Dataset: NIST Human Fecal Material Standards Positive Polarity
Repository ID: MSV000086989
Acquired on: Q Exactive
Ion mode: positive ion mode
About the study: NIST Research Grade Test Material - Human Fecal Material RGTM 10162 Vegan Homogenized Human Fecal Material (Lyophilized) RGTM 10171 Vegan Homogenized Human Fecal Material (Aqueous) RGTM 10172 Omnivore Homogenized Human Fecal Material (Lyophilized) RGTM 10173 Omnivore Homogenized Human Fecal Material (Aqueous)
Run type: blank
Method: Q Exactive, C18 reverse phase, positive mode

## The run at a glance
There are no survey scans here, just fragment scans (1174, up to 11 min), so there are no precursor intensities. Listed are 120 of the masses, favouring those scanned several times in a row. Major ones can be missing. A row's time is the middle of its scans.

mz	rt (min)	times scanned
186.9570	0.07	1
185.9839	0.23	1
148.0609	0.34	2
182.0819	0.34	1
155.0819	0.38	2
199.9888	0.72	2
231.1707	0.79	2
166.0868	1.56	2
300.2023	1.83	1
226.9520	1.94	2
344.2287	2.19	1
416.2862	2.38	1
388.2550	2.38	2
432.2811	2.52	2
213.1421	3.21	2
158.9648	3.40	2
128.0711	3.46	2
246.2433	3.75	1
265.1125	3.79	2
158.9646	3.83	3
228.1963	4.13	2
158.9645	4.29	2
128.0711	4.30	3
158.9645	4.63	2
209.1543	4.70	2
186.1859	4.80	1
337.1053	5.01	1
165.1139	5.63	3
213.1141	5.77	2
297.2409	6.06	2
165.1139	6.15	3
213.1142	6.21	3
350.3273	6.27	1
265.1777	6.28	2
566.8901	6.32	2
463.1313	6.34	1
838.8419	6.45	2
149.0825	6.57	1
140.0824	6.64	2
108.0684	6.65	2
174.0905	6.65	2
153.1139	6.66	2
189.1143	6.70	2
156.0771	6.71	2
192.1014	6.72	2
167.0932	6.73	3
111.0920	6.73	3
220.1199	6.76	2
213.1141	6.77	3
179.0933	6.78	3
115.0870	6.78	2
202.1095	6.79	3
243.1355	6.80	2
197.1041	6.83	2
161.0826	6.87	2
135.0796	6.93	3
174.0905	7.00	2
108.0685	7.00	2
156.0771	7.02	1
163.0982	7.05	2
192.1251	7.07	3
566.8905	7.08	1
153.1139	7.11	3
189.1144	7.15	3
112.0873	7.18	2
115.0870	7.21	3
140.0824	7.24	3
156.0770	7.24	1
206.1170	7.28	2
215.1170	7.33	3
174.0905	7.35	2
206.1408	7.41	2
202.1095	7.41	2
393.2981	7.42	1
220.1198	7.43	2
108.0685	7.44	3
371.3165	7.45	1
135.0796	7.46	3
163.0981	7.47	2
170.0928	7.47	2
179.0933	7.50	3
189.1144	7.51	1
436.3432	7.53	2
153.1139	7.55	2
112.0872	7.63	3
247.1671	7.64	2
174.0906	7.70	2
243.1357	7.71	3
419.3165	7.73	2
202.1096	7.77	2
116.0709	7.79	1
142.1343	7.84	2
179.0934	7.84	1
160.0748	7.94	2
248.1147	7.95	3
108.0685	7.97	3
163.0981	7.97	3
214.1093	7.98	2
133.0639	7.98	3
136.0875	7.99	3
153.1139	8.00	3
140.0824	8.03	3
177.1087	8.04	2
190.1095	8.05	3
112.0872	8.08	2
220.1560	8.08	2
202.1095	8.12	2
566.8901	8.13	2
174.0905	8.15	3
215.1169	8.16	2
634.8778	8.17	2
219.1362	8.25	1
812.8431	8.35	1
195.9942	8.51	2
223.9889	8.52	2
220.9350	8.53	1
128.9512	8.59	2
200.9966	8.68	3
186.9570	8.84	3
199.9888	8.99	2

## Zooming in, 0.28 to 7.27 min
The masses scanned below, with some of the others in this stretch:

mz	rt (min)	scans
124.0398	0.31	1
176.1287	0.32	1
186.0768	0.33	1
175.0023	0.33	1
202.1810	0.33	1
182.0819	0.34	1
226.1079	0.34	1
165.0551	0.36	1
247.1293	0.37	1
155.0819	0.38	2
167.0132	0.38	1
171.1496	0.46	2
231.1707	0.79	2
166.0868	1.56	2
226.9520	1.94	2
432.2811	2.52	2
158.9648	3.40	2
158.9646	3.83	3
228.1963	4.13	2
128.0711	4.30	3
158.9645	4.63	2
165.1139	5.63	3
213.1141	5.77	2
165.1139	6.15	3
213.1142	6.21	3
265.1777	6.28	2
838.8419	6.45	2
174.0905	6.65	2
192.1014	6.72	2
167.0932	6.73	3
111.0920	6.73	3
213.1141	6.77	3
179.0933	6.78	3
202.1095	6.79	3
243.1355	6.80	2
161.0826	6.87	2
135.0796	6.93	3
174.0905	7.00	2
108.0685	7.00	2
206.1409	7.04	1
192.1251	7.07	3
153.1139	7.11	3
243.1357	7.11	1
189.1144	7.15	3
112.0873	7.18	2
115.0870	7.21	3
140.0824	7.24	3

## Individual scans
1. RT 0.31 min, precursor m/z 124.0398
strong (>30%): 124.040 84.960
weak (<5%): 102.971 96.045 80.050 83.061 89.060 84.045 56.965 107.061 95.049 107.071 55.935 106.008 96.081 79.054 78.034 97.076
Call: Losses from the precursor: CO to 96.045, CO2 to 80.050. Ion formula probably C6H6NO2+. May be an in-source fragment.

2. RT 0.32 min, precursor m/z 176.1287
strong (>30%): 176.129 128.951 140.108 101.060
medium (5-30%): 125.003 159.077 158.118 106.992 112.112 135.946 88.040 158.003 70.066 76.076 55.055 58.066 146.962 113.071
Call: Losses from the precursor: H2O to 158.118, 2 H2O to 140.108, CH2O2 + H2O to 112.112. Ion C8H18NO3+, likely [M+H]+ of C8H17NO3; structure open.

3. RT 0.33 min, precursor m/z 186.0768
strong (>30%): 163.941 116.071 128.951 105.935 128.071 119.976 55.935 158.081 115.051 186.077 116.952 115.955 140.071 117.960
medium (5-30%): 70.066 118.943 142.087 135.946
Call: Losses from the precursor: CO to 158.081, CO2 to 142.087, CH2O2 to 140.071. Ion formula probably C8H12NO4+. Much of the strong signal is not assigned to this ion.

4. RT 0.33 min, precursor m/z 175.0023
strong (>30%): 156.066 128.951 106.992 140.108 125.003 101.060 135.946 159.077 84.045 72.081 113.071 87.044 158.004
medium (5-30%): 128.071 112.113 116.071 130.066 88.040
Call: No confident match or formula.

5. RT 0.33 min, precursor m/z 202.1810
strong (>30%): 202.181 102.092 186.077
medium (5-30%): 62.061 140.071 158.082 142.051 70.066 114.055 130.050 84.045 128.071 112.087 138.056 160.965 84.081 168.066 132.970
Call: Tentatively 4-Hydroxy-1-(2-hydroxyethyl)-2,2,6,6-tetramethylpiperidine, CC1(C)CC(O)CC(C)(C)N1CCO or a related isomer (C11H23NO2, [M+H]+).

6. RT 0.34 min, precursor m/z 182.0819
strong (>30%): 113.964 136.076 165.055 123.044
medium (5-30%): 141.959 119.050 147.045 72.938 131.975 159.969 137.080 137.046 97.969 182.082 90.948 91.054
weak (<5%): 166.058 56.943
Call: Losses from the precursor: NH3 to 165.055, H2O + NH3 to 147.045, CH2O2 to 136.076. The ion is C9H12NO3+. Confidence 1.00.

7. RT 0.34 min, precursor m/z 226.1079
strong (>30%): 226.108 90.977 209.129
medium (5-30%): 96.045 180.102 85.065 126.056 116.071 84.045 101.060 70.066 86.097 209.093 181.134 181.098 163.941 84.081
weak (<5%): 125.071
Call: Losses from the precursor: CH2O2 to 180.102. Ion formula probably C11H16NO4+. Confidence 0.74.

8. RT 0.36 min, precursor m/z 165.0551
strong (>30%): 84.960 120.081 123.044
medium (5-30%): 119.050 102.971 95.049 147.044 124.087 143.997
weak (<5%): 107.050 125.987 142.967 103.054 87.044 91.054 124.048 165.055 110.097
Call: Losses from the precursor: C2H2O to 123.044, CH2O2 to 119.050. By mass alone: 123.044 C7H7O2+, 95.049 C6H7O+.

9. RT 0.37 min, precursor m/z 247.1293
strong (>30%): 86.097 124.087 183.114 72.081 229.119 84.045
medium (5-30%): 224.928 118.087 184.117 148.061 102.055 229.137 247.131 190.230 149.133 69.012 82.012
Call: Losses from the precursor: H2O to 229.119, CH2O2 + H2O to 183.114, C5H7NO3 to 118.087. Tentatively H-glu-val-oh, CC(C)C(NC(=O)C(N)CCC(=O)O)C(=O)O or a related isomer (C10H18N2O5, [M+H]+). Confidence 0.53. Class: Carboxylic acids and derivatives.

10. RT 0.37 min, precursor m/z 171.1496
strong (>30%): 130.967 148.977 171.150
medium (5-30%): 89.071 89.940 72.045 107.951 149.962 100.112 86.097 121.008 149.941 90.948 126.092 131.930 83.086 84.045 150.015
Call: Ion formula probably C9H19N2O+. Much of the strong signal is not assigned to this ion.

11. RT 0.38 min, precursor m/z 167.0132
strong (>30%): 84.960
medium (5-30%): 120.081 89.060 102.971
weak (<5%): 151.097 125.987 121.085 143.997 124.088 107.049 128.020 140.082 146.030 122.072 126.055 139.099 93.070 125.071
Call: Likely calcium adduct ion: CaC5H7N2O2+. Confidence 0.86.

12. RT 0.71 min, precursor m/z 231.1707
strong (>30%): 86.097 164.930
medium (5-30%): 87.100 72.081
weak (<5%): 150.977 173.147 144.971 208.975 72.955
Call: Ion C11H23N2O3+, likely [M+H]+ of C11H22N2O3; structure open. Confidence 0.93.
Chance of each structure for C11H22N2O3 [M+H]+:
  0.20 Leucylvaline, CC(C)CC(N)C(=O)NC(C(=O)O)C(C)C
  0.80 not listed

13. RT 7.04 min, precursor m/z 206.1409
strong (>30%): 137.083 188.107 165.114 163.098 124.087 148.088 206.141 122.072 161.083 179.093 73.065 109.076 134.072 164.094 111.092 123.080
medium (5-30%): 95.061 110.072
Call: The ion is C10H16N5+. Another ion of the same compound would help confirm this. Confidence 0.91.

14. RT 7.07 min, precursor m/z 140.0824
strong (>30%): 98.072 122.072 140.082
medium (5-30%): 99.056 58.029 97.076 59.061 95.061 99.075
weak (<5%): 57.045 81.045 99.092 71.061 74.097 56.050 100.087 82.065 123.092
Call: Ion C6H10N3O+, likely [M+H]+ of C6H9N3O; structure open. Confidence 0.95. Class: Organonitrogen compounds.

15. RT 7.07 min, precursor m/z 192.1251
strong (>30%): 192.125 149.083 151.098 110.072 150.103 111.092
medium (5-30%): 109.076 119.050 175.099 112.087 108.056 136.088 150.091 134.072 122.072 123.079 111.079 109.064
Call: Ion formula probably C9H14N5+. Confidence 0.88.

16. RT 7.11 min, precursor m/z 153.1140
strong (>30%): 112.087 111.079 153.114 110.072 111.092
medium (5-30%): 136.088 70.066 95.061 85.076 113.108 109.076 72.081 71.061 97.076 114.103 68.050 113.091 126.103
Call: The ion is C7H13N4+. Confidence 1.00.

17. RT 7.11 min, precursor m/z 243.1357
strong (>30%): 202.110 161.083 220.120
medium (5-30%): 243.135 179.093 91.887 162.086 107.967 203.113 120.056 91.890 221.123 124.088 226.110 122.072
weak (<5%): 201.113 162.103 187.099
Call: The ion is C12H15N6+. Another ion of the same compound would help confirm this. Confidence 0.97.

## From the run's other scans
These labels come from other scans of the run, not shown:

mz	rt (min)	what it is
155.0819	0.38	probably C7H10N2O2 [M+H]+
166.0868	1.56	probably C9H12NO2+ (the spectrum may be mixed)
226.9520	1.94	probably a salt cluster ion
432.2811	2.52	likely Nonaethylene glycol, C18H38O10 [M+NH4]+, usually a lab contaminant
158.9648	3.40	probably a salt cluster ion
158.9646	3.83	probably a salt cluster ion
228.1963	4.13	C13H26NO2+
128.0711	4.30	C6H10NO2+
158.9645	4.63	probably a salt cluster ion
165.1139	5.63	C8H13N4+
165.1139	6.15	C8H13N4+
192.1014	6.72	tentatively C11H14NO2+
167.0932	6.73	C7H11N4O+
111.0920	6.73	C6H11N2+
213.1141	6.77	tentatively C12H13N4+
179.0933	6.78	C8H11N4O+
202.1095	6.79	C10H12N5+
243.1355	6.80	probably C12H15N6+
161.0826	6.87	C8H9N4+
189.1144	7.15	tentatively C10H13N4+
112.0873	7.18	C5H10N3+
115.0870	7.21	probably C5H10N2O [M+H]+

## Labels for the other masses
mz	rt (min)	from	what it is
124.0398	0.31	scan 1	tentatively C6H6NO2+
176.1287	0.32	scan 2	probably C8H17NO3 [M+H]+
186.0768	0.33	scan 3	tentatively C8H12NO4+ (the spectrum may be mixed)
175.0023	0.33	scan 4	unknown
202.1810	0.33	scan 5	tentatively 4-Hydroxy-1-(2-hydroxyethyl)-2,2,6,6-tetramethylpiperidine or an isomer, C11H23NO2 [M+H]+, usually a lab contaminant
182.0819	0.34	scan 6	C9H12NO3+
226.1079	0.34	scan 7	tentatively C11H16NO4+
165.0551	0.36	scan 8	unknown
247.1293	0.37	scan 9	tentatively H-glu-val-oh or an isomer, C10H18N2O5 [M+H]+
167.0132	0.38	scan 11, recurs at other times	probably a calcium adduct ion (perhaps background, or a peak's tail)
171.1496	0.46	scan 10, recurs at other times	tentatively C9H19N2O+ (the spectrum may be mixed) (perhaps background, or a peak's tail)
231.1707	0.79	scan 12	probably C11H22N2O3 [M+H]+
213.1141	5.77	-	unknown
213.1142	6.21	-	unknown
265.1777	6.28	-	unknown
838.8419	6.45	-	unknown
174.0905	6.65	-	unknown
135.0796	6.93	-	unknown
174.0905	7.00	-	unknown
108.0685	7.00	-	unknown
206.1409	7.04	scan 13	probably C10H16N5+
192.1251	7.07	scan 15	tentatively C9H14N5+
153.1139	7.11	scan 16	C7H13N4+
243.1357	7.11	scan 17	probably C12H15N6+
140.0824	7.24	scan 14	probably C6H9N3O [M+H]+